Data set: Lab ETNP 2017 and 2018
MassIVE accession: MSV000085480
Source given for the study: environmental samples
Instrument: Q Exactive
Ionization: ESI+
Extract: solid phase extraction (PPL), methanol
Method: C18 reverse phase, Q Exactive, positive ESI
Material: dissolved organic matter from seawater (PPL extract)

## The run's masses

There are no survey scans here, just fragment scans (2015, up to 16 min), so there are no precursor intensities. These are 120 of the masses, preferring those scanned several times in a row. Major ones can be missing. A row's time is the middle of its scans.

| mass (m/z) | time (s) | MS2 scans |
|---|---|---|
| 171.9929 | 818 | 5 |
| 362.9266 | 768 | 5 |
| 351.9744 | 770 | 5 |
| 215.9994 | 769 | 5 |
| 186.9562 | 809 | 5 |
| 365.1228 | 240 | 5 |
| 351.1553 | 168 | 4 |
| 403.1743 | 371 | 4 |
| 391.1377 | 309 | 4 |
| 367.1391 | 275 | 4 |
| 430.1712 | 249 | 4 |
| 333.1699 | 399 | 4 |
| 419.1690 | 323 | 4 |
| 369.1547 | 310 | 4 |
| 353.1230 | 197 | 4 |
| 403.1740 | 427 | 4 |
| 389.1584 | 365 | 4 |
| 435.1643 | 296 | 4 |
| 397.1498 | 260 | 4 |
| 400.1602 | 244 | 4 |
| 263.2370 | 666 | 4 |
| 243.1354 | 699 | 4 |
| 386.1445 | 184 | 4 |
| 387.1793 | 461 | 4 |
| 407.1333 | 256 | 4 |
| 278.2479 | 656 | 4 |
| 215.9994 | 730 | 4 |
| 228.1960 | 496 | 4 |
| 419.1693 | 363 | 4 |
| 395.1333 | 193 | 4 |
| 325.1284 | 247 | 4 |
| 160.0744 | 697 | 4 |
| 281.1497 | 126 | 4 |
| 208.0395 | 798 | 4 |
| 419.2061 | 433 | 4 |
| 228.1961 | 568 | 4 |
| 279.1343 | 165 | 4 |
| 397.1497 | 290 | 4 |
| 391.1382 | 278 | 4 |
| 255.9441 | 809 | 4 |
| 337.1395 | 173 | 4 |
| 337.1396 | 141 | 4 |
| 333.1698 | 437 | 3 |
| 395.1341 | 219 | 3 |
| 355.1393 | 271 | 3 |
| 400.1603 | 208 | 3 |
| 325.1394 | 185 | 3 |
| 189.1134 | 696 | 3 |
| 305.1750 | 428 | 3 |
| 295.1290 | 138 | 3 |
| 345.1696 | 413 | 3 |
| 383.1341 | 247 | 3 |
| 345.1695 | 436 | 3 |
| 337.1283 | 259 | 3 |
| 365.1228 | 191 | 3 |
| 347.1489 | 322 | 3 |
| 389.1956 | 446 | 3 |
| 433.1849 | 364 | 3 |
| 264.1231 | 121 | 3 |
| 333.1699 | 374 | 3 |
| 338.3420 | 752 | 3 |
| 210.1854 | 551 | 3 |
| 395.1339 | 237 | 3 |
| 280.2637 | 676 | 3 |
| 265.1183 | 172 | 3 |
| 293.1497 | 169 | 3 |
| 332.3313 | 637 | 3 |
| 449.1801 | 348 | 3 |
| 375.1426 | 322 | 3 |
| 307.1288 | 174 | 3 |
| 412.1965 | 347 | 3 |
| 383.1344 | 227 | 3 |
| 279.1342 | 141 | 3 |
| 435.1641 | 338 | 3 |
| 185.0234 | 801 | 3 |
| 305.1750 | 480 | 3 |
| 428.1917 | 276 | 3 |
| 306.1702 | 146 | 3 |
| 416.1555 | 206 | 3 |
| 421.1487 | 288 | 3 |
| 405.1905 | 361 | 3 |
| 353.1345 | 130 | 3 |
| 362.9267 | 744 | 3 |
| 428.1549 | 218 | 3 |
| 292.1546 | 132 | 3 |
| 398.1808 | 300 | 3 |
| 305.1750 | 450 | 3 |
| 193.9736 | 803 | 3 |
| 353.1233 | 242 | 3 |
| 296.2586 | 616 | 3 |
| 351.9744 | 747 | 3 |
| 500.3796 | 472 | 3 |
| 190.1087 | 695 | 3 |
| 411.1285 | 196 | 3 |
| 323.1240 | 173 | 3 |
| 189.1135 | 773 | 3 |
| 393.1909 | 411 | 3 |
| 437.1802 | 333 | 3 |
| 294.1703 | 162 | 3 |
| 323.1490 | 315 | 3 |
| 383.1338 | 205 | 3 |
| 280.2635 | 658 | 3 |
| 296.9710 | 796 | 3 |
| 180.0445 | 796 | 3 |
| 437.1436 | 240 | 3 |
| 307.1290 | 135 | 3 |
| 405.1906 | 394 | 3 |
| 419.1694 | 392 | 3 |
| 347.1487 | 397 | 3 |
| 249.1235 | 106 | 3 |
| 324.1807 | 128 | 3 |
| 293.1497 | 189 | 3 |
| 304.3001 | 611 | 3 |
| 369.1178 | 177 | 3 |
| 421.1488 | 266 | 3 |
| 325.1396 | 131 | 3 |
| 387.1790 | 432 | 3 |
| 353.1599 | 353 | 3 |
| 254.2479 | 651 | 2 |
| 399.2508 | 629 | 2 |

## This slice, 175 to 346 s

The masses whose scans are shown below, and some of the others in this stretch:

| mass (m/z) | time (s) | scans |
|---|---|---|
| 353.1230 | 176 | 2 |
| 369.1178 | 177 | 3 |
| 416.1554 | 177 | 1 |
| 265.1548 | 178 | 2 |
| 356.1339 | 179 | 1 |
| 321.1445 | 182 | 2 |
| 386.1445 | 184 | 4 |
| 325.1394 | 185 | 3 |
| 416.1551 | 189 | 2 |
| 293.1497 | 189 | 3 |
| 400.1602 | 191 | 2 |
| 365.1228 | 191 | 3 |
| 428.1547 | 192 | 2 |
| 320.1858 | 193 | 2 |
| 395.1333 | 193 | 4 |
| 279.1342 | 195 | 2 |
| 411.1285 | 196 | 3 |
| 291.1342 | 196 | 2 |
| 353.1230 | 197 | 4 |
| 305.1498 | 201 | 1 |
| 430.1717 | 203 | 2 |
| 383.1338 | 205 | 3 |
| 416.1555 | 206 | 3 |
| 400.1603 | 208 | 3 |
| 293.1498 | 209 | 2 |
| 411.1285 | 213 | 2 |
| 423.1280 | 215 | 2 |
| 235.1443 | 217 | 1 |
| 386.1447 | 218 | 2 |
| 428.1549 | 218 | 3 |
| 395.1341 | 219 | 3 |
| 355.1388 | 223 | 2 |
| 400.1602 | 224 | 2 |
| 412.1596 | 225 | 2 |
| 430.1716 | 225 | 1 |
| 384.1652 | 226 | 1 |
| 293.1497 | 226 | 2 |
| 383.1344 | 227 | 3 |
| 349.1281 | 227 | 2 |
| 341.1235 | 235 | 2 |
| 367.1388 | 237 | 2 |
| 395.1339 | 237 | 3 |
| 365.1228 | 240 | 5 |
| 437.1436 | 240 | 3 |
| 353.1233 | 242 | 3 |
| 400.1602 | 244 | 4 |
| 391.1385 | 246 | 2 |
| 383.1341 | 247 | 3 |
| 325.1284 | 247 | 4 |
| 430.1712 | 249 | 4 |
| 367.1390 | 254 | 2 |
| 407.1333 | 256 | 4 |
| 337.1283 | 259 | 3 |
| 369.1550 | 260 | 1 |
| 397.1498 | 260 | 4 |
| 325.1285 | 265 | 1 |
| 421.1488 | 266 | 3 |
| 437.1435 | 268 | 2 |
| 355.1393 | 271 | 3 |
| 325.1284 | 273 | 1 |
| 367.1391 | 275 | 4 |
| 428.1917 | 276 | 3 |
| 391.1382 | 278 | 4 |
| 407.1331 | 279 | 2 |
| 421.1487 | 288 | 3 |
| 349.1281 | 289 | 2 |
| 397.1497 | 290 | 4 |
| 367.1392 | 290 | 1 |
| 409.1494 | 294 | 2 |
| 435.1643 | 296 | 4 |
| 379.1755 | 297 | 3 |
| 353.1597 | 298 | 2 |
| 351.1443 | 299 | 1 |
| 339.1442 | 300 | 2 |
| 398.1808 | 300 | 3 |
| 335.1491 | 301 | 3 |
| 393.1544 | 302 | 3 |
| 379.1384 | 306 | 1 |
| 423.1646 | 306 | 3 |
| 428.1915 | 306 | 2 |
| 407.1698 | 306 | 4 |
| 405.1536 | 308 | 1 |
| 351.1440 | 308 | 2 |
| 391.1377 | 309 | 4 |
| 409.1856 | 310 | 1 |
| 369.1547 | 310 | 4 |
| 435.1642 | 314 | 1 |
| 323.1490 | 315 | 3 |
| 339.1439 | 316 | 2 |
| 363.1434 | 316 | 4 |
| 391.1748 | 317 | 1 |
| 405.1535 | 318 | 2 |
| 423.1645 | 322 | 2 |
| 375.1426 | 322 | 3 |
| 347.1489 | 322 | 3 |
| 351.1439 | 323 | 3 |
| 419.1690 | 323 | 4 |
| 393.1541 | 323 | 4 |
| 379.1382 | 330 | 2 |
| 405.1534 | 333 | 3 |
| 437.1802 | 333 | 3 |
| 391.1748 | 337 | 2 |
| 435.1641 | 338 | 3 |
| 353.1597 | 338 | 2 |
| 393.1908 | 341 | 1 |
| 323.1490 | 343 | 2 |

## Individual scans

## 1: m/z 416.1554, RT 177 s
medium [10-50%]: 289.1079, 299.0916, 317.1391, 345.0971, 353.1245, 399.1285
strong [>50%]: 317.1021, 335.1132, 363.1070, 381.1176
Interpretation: Ion C18H26NO10+, likely [M+NH4]+ of C18H22O10; structure open.
Peak formulas, by exact mass: 289.1079 C16H17O5+ | 299.0916 C17H15O5+ | 317.1021 C17H17O6+ | 335.1132 C17H19O7+ | 345.0971 C18H17O7+ | 353.1245 C17H21O8+ | 363.1070 C18H19O8+ | 381.1176 C18H21O9+ | 399.1285 C18H23O10+

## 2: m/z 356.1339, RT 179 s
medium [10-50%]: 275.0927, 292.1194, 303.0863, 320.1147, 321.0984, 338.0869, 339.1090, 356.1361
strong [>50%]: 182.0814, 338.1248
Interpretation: The ion is C16H22NO8+.
Peak formulas, by exact mass: 182.0814 C9H12NO3+ | 275.0927 C15H15O5+ | 303.0863 C16H15O6+ | 338.1248 C16H20NO7+ | 356.1361 C16H22NO8+ precursor

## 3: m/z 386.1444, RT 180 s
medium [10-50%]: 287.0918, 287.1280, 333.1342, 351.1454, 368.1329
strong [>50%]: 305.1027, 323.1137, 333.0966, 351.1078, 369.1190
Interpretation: The ion is C17H24NO9+.
Peak formulas, by exact mass: 287.0918 C16H15O5+ | 305.1027 C16H17O6+ | 323.1137 C16H19O7+ | 333.0966 C17H17O7+ | 351.1078 C17H19O8+ | 369.1190 C17H21O9+

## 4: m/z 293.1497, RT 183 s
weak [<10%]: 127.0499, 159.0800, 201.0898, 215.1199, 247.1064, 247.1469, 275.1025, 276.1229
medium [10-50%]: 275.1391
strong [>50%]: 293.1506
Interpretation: The ion is C15H21N2O4+.
Peak formulas, by exact mass: 127.0499 C5H7N2O2+ | 159.0800 C11H11O+ | 275.1391 C15H19N2O3+ | 276.1229 C15H18NO4+ | 293.1506 C15H21N2O4+ precursor

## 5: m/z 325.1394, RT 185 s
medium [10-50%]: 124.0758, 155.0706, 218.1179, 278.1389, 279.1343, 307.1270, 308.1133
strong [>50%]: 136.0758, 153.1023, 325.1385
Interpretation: The ion is C15H21N2O6+.
Peak formulas, by exact mass: 124.0758 C7H10NO+ | 136.0758 C8H10NO+ | 153.1023 C8H13N2O+ | 155.0706 C8H11O3+ | 218.1179 C13H16NO2+ | 279.1343 C14H19N2O4+ | 308.1133 C15H18NO6+ | 325.1385 C15H21N2O6+ precursor

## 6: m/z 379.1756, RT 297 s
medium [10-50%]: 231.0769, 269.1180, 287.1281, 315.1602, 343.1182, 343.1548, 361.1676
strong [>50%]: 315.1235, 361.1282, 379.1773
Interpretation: Ion C20H27O7+, likely [M+H]+ of C20H26O7; structure open.
Peak formulas, by exact mass: 269.1180 C17H17O3+ | 287.1281 C17H19O4+ | 315.1235 C18H19O5+ | 315.1602 C19H23O4+ | 343.1548 C20H23O5+ | 379.1773 C20H27O7+ precursor

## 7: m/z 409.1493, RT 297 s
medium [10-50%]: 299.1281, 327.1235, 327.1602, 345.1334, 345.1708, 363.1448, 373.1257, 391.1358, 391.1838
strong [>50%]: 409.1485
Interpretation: The ion is C20H25O9+.
Peak formulas, by exact mass: 299.1281 C18H19O4+ | 327.1235 C19H19O5+ | 345.1334 C19H21O6+ | 363.1448 C19H23O7+ | 409.1485 C20H25O9+ precursor

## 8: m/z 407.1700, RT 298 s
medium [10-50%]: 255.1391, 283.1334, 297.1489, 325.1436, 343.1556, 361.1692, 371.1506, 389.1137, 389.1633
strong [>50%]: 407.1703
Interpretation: Ion C21H27O8+, likely [M+H]+ of C21H26O8; structure open.
Peak formulas, by exact mass: 255.1391 C17H19O2+ | 283.1334 C18H19O3+ | 297.1489 C19H21O3+ | 325.1436 C20H21O4+ | 407.1703 C21H27O8+ precursor

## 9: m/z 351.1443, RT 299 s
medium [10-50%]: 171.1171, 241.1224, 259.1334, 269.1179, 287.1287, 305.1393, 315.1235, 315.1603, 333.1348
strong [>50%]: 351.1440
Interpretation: Ion C18H23O7+, likely [M+H]+ of C18H22O7; structure open.
Peak formulas, by exact mass: 171.1171 C13H15+ | 241.1224 C16H17O2+ | 259.1334 C16H19O3+ | 269.1179 C17H17O3+ | 287.1287 C17H19O4+ | 305.1393 C17H21O5+ | 315.1235 C18H19O5+ | 351.1440 C18H23O7+ precursor

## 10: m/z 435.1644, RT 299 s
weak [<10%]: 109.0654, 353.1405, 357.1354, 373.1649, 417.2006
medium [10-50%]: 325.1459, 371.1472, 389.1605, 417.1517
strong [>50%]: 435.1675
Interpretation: The ion is C22H27O9+. A better scan would help confirm this.

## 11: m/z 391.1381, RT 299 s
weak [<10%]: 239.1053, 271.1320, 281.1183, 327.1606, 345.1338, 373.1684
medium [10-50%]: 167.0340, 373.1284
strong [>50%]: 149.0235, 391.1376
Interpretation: Precursor loses H2O to 373.1284. Tentative formulas, best first: C20H23O8+ 0.78. The first would be C20H22O8 as [M+H]+. If C20H23O8+: assigned ions: 373.1284 C20H21O7+, 345.1338 C19H21O6+, 281.1183 C18H17O3+, 167.0340 C8H7O4+, 149.0235 C8H5O3+.

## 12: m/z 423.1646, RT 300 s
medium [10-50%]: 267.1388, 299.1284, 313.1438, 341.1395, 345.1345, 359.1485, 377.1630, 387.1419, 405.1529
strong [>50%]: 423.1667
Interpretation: Ion C21H27O9+, likely [M+H]+ of C21H26O9; structure open. Likely class: Prenol lipids.
Peak formulas, by exact mass: 267.1388 C18H19O2+ | 299.1284 C18H19O4+ | 313.1438 C19H21O4+ | 341.1395 C20H21O5+ | 345.1345 C19H21O6+ | 359.1485 C20H23O6+ | 423.1667 C21H27O9+ precursor

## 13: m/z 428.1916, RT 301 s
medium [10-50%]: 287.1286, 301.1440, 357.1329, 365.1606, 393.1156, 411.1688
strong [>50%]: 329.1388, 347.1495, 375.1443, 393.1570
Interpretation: Ion C20H30NO9+, likely [M+NH4]+ of C20H26O9; structure open.
Peak formulas, by exact mass: 287.1286 C17H19O4+ | 301.1440 C18H21O4+ | 329.1388 C19H21O5+ | 347.1495 C19H23O6+ | 357.1329 C20H21O6+ | 365.1606 C19H25O7+ | 375.1443 C20H23O7+

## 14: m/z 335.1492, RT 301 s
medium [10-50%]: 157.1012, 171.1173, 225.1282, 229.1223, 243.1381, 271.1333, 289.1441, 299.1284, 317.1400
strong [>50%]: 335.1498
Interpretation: Ion C18H23O6+, likely [M+H]+ of C18H22O6; structure open.
Peak formulas, by exact mass: 157.1012 C12H13+ | 171.1173 C13H15+ | 225.1282 C16H17O+ | 229.1223 C15H17O2+ | 243.1381 C16H19O2+ | 271.1333 C17H19O3+ | 289.1441 C17H21O4+ | 299.1284 C18H19O4+ | 335.1498 C18H23O6+ precursor

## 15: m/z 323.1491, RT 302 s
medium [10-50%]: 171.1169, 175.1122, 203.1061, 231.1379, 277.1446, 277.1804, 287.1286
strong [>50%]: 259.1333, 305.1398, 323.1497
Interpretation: Ion C17H23O6+, likely [M+H]+ of C17H22O6; structure open.
Peak formulas, by exact mass: 171.1169 C13H15+ | 175.1122 C12H15O+ | 203.1061 C13H15O2+ | 231.1379 C15H19O2+ | 259.1333 C16H19O3+ | 277.1446 C16H21O4+ | 287.1286 C17H19O4+ | 323.1497 C17H23O6+ precursor

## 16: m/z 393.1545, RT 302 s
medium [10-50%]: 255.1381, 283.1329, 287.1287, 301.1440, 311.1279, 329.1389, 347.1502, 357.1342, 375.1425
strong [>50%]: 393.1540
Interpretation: The ion is C20H25O8+.
Peak formulas, by exact mass: 255.1381 C17H19O2+ | 283.1329 C18H19O3+ | 287.1287 C17H19O4+ | 301.1440 C18H21O4+ | 311.1279 C19H19O4+ | 329.1389 C19H21O5+ | 347.1502 C19H23O6+ | 357.1342 C20H21O6+ | 393.1540 C20H25O8+ precursor

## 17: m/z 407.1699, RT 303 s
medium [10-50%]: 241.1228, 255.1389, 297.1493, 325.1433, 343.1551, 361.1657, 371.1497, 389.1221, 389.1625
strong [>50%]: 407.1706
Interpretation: Ion C21H27O8+, likely [M+H]+ of C21H26O8; structure open.
Peak formulas, by exact mass: 241.1228 C16H17O2+ | 255.1389 C17H19O2+ | 297.1493 C19H21O3+ | 325.1433 C20H21O4+ | 343.1551 C20H23O5+ | 361.1657 C20H25O6+ | 371.1497 C21H23O6+ | 407.1706 C21H27O8+ precursor

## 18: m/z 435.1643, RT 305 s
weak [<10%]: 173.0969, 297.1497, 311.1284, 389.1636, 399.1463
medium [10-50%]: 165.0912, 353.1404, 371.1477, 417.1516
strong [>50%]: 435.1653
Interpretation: Ion C22H27O9+, likely [M+H]+ of C22H26O9; structure open. A better scan would help confirm this.
Peak formulas, by exact mass: 165.0912 C10H13O2+ | 173.0969 C12H13O+ | 297.1497 C19H21O3+ | 311.1284 C19H19O4+ | 435.1653 C22H27O9+ precursor

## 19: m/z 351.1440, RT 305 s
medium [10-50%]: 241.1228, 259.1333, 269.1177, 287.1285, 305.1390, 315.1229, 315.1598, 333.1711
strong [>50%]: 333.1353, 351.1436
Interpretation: Ion C18H23O7+, likely [M+H]+ of C18H22O7; structure open.
Peak formulas, by exact mass: 241.1228 C16H17O2+ | 259.1333 C16H19O3+ | 269.1177 C17H17O3+ | 287.1285 C17H19O4+ | 305.1390 C17H21O5+ | 315.1229 C18H19O5+ | 351.1436 C18H23O7+ precursor

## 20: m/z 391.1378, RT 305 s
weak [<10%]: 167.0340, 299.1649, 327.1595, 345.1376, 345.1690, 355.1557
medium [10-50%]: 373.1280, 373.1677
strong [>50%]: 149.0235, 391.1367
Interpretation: Precursor loses H2O to 373.1280. Tentative formulas, best first: C20H23O8+ 0.59. The first would be C20H22O8 as [M+H]+. If C20H23O8+: assigned product ions: 373.1280 C20H21O7+, 167.0340 C8H7O4+, 149.0235 C8H5O3+.

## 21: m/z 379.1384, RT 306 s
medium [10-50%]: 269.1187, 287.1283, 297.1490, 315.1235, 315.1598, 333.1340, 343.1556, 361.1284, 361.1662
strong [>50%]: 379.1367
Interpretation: Precursor loses H2O to 361.1284, CH2O2 to 333.1340, CH2O2 + H2O to 315.1235.

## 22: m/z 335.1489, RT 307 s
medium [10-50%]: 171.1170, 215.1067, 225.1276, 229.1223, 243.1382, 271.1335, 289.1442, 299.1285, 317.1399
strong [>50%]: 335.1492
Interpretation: Ion C18H23O6+, likely [M+H]+ of C18H22O6; structure open.
Peak formulas, by exact mass: 171.1170 C13H15+ | 215.1067 C14H15O2+ | 225.1276 C16H17O+ | 229.1223 C15H17O2+ | 243.1382 C16H19O2+ | 271.1335 C17H19O3+ | 289.1442 C17H21O4+ | 299.1285 C18H19O4+ | 335.1492 C18H23O6+ precursor

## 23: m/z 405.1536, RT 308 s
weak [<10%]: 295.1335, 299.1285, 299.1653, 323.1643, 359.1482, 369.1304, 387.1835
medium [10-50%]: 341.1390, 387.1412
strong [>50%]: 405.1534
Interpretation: Reads as metal adduct ion.

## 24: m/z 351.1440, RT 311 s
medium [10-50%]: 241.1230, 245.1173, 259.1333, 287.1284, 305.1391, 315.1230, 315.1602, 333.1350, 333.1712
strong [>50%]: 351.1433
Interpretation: Ion C18H23O7+, likely [M+H]+ of C18H22O7; structure open.
Peak formulas, by exact mass: 241.1230 C16H17O2+ | 245.1173 C15H17O3+ | 259.1333 C16H19O3+ | 287.1284 C17H19O4+ | 305.1391 C17H21O5+ | 315.1230 C18H19O5+ | 351.1433 C18H23O7+ precursor

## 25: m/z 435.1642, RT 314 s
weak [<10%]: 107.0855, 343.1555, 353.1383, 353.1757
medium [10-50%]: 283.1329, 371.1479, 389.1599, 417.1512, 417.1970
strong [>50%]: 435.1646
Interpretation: Best ion formula, uncertain: C22H27O9+.
Peak formulas, by exact mass: 107.0855 C8H11+ | 283.1329 C18H19O3+ | 343.1555 C20H23O5+ | 353.1383 C21H21O5+ | 389.1599 C21H25O7+ | 435.1646 C22H27O9+ precursor

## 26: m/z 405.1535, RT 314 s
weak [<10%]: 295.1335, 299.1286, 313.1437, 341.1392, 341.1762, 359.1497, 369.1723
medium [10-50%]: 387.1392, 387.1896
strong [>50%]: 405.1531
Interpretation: Best ion formula, uncertain: C21H25O8+. This ion alone may not settle the call.
Peak formulas, by exact mass: 295.1335 C19H19O3+ | 299.1286 C18H19O4+ | 313.1437 C19H21O4+ | 341.1392 C20H21O5+ | 359.1497 C20H23O6+ | 405.1531 C21H25O8+ precursor

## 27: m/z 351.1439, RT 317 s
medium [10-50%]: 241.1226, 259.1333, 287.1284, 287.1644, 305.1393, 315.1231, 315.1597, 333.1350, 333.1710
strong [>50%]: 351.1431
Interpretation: Ion C18H23O7+, likely [M+H]+ of C18H22O7; structure open.
Peak formulas, by exact mass: 241.1226 C16H17O2+ | 259.1333 C16H19O3+ | 287.1284 C17H19O4+ | 305.1393 C17H21O5+ | 315.1231 C18H19O5+ | 351.1431 C18H23O7+ precursor

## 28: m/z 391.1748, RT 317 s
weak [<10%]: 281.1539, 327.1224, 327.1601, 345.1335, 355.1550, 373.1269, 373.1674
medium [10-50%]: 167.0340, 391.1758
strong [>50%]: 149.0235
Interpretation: Ion C21H27O7+, likely [M+H]+ of C21H26O7; structure open.
Chance of each structure for C21H26O7 [M+H]+: 12% Salvinorin B, COC(=O)C1CC(O)C(=O)C2C1(C)CCC1C(=O)OC(c3ccoc3)CC12C | 10% C=C1CC23CC1(O)CCC2C12C=COC(O1)C(C)(C(=O)OC)C2C3C(=O)OC | 6% CCOC(=O)C1CC(O)CC2C1C1CC3(OC(c4ccoc4)CC23C)C(=O)O1 | 72% none of these
Peak formulas, by exact mass: 149.0235 C8H5O3+ | 167.0340 C8H7O4+ | 327.1224 C19H19O5+ | 327.1601 C20H23O4+ | 345.1335 C19H21O6+ | 355.1550 C21H23O5+ | 391.1758 C21H27O7+ precursor

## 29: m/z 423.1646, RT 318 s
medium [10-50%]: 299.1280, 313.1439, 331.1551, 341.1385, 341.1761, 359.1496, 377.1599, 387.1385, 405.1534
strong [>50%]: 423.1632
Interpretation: Ion C21H27O9+, likely [M+H]+ of C21H26O9; structure open.
Peak formulas, by exact mass: 299.1280 C18H19O4+ | 313.1439 C19H21O4+ | 331.1551 C19H23O5+ | 341.1385 C20H21O5+ | 359.1496 C20H23O6+ | 377.1599 C20H25O7+ | 423.1632 C21H27O9+ precursor

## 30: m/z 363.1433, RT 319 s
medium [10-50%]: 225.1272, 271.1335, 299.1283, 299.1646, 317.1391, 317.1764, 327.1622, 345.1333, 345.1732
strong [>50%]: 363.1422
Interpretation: Ion C19H23O7+, likely [M+H]+ of C19H22O7; structure open.
Peak formulas, by exact mass: 225.1272 C16H17O+ | 271.1335 C17H19O3+ | 299.1283 C18H19O4+ | 317.1391 C18H21O5+ | 345.1333 C19H21O6+ | 363.1422 C19H23O7+ precursor

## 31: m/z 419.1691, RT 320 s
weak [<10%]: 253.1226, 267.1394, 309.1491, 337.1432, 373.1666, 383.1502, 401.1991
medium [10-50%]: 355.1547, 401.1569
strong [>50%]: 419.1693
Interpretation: Best ion formula, uncertain: C22H27O8+.
Peak formulas, by exact mass: 253.1226 C17H17O2+ | 309.1491 C20H21O3+ | 337.1432 C21H21O4+ | 355.1547 C21H23O5+ | 383.1502 C22H23O6+ | 419.1693 C22H27O8+ precursor

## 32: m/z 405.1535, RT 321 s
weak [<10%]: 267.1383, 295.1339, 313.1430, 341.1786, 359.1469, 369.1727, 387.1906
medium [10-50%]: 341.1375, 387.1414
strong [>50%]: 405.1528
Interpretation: Reads as metal adduct ion.

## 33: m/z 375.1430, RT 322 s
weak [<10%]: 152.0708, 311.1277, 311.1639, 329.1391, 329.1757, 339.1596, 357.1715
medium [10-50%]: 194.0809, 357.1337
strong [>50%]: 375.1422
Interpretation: Ion C18H24NaO7+, likely [M+Na]+ of C18H24O7; structure open.

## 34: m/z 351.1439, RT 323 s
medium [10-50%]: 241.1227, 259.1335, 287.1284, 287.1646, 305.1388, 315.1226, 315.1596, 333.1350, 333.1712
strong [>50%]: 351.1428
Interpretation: Ion C18H23O7+, likely [M+H]+ of C18H22O7; structure open.
Peak formulas, by exact mass: 241.1227 C16H17O2+ | 259.1335 C16H19O3+ | 287.1284 C17H19O4+ | 305.1388 C17H21O5+ | 315.1226 C18H19O5+ | 351.1428 C18H23O7+ precursor

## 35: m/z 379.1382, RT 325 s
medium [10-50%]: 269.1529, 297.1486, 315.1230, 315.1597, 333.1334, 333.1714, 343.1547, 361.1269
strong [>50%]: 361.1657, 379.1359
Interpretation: Precursor loses H2O to 361.1269, CH2O2 to 333.1334, CH2O2 + H2O to 315.1230.

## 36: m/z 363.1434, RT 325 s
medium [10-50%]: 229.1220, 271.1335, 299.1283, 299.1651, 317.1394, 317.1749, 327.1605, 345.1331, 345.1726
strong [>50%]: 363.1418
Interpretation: Precursor loses H2O to 345.1331, CH2O2 + H2O to 299.1283.

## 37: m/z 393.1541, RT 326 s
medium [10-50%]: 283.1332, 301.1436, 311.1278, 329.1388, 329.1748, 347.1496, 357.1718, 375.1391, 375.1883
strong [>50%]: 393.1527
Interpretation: Ion C20H25O8+, likely [M+H]+ of C20H24O8; structure open.
Peak formulas, by exact mass: 283.1332 C18H19O3+ | 301.1436 C18H21O4+ | 311.1278 C19H19O4+ | 329.1388 C19H21O5+ | 347.1496 C19H23O6+ | 393.1527 C20H25O8+ precursor

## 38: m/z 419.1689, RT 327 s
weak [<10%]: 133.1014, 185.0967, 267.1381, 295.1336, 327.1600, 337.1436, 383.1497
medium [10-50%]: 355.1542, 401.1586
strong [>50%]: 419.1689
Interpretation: Best ion formula, uncertain: C22H27O8+.
Peak formulas, by exact mass: 133.1014 C10H13+ | 185.0967 C13H13O+ | 267.1381 C18H19O2+ | 295.1336 C19H19O3+ | 327.1600 C20H23O4+ | 337.1436 C21H21O4+ | 355.1542 C21H23O5+ | 383.1497 C22H23O6+ | 419.1689 C22H27O8+ precursor

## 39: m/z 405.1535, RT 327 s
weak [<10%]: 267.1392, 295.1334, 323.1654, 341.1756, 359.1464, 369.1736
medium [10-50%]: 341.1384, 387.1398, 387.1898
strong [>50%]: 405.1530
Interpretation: Reads as metal adduct ion.

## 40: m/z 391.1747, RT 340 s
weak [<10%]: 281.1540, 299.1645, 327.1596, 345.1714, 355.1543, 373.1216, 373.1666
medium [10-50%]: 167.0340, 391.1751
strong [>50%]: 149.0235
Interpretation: Ion C21H27O7+, likely [M+H]+ of C21H26O7; structure open.
Chance of each structure for C21H26O7 [M+H]+: 24% Salvinorin B, COC(=O)C1CC(O)C(=O)C2C1(C)CCC1C(=O)OC(c3ccoc3)CC12C | 10% C=C1CC23CC1(O)CCC2C12C=COC(O1)C(C)(C(=O)OC)C2C3C(=O)OC | 6% CCOC(=O)C1CC(O)CC2C1C1CC3(OC(c4ccoc4)CC23C)C(=O)O1 | 60% none of these
Peak formulas, by exact mass: 149.0235 C8H5O3+ | 167.0340 C8H7O4+ | 299.1645 C19H23O3+ | 327.1596 C20H23O4+ | 355.1543 C21H23O5+ | 391.1751 C21H27O7+ precursor

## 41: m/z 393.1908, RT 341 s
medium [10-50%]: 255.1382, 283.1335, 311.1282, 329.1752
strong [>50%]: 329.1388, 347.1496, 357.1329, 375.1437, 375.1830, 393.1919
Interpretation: Best ion formula, uncertain: C21H29O7+.
Peak formulas, by exact mass: 255.1382 C17H19O2+ | 283.1335 C18H19O3+ | 311.1282 C19H19O4+ | 329.1388 C19H21O5+ | 329.1752 C20H25O4+ | 347.1496 C19H23O6+ | 393.1919 C21H29O7+ precursor

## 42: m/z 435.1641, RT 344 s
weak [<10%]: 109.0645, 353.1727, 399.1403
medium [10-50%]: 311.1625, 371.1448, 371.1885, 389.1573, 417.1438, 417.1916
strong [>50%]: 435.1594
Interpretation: Small ions: 109.0645 C7H9O+.

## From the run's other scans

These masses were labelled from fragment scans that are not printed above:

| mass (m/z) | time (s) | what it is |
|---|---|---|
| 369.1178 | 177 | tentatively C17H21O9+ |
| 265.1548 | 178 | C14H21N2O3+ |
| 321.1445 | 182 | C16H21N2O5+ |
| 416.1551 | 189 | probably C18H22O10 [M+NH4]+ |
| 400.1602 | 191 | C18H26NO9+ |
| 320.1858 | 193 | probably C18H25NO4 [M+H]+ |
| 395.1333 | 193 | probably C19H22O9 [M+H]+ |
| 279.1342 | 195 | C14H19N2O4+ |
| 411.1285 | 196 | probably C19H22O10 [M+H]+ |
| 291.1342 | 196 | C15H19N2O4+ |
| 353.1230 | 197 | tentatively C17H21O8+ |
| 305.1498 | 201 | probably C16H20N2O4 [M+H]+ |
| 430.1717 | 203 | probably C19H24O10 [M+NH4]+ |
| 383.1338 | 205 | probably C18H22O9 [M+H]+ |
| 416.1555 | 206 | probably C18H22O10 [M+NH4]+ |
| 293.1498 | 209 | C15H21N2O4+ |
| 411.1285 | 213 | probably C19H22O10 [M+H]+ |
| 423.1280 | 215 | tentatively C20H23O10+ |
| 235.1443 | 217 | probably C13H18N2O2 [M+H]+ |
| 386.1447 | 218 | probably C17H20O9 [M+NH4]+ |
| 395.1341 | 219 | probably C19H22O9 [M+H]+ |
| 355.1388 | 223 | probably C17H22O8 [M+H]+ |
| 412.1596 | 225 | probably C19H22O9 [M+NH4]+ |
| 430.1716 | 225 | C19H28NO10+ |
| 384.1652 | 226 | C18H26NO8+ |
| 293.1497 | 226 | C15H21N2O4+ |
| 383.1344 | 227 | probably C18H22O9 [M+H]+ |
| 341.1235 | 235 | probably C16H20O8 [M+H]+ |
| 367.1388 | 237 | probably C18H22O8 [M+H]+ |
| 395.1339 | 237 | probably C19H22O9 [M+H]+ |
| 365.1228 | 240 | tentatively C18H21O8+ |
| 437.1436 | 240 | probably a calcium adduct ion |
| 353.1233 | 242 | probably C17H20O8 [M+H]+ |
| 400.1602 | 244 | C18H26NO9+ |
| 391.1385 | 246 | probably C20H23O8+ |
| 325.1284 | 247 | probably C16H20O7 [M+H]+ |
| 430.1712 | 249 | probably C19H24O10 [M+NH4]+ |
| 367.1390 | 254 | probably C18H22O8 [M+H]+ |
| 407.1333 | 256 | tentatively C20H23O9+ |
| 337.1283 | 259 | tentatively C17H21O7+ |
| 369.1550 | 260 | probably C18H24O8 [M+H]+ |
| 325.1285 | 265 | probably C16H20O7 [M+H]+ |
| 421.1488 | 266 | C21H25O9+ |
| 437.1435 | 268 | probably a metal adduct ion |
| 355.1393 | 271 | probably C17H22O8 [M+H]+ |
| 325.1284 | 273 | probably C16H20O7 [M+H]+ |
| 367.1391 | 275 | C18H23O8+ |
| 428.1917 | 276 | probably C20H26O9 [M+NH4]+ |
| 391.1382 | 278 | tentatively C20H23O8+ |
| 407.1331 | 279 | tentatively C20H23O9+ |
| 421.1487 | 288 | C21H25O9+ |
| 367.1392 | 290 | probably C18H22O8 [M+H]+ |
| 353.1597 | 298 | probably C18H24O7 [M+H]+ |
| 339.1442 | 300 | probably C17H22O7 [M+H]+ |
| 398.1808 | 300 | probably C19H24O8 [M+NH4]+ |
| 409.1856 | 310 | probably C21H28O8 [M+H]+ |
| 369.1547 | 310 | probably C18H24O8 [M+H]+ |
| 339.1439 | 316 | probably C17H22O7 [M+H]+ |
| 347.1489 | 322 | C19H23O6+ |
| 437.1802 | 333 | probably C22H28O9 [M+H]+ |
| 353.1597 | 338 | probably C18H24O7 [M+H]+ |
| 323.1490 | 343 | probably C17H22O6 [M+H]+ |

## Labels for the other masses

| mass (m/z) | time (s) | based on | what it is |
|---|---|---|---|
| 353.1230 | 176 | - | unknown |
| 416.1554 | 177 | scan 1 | probably C18H22O10 [M+NH4]+ |
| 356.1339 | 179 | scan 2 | C16H22NO8+ |
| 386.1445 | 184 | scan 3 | C17H24NO9+ |
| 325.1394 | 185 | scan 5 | C15H21N2O6+ |
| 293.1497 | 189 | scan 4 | C15H21N2O4+ |
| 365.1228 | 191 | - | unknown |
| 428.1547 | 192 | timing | probably [M+NH4]+ of the molecule that gives 411.1285 (C19H22O10) |
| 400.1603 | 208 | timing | probably [M+NH4]+ of the molecule that gives 383.1338 (C18H22O9) |
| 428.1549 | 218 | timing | probably [M+NH4]+ of the molecule that gives 411.1285 (C19H22O10) |
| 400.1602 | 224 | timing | probably [M+NH4]+ of the molecule that gives 383.1344 (C18H22O9) |
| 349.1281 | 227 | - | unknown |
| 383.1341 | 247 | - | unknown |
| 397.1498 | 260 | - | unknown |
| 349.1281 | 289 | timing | probably [M+H-H2O]+ of the molecule that gives 367.1392 (C18H22O8) |
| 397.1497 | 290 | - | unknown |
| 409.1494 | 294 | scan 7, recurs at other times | C20H25O9+ (perhaps background, or a peak's tail) |
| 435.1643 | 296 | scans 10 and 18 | probably C22H26O9 [M+H]+ |
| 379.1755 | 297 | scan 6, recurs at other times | probably C20H26O7 [M+H]+ (perhaps background, or a peak's tail) |
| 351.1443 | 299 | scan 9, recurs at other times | probably C18H22O7 [M+H]+ (perhaps background, or a peak's tail) |
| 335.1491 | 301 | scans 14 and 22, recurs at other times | probably C18H22O6 [M+H]+ (perhaps background, or a peak's tail) |
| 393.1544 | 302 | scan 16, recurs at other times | C20H25O8+ (perhaps background, or a peak's tail) |
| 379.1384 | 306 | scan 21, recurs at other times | unknown (perhaps background, or a peak's tail) |
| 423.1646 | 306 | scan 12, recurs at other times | probably C21H26O9 [M+H]+ (perhaps background, or a peak's tail) |
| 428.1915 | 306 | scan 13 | probably C20H26O9 [M+NH4]+ |
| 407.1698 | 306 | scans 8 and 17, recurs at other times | probably C21H26O8 [M+H]+ (perhaps background, or a peak's tail) |
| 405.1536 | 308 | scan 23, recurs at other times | probably a metal adduct ion (perhaps background, or a peak's tail) |
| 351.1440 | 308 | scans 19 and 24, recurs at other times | probably C18H22O7 [M+H]+ (perhaps background, or a peak's tail) |
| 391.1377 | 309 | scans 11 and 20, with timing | probably [M+Na]+ of the molecule that gives 369.1547 (C18H24O8) |
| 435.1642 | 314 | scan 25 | tentatively C22H27O9+ |
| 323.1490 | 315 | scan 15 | probably C17H22O6 [M+H]+ |
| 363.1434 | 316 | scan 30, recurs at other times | probably C19H22O7 [M+H]+ (perhaps background, or a peak's tail) |
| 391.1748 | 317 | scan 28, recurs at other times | probably C21H26O7 [M+H]+ (perhaps background, or a peak's tail) |
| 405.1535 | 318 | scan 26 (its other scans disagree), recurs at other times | tentatively C21H25O8+ (perhaps background, or a peak's tail) |
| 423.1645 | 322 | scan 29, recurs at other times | probably C21H26O9 [M+H]+ (perhaps background, or a peak's tail) |
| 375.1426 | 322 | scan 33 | probably C18H24O7 [M+Na]+ |
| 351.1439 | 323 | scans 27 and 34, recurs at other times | probably C18H22O7 [M+H]+ (perhaps background, or a peak's tail) |
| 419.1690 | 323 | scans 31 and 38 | tentatively C22H27O8+ |
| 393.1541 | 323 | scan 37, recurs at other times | probably C20H24O8 [M+H]+ (perhaps background, or a peak's tail) |
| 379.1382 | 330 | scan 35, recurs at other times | unknown (perhaps background, or a peak's tail) |
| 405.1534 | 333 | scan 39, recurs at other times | probably a metal adduct ion (perhaps background, or a peak's tail) |
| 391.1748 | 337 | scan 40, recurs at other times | probably C21H26O7 [M+H]+ (perhaps background, or a peak's tail) |
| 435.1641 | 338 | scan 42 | unknown |
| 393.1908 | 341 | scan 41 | tentatively C21H29O7+ |

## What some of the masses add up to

- At 196 s, 2 masses probably come from one molecule, C19H22O10: 411.1285 [M+H]+ and 428.1547 [M+NH4]+.
- At 205 s, 2 masses probably come from one molecule, C18H22O9: 383.1338 [M+H]+ and 400.1603 [M+NH4]+.
- At 213 s, 2 masses probably come from one molecule, C19H22O10: 411.1285 [M+H]+ and 428.1549 [M+NH4]+.
- At 227 s, 2 masses probably come from one molecule, C18H22O9: 383.1344 [M+H]+ and 400.1602 [M+NH4]+.
- At 290 s, 2 masses probably come from one molecule, C18H22O8: 367.1392 [M+H]+ and 349.1281 [M+H-H2O]+.
- At 310 s, 2 masses probably come from one molecule, C18H24O8: 369.1547 [M+H]+ and 391.1377 [M+Na]+.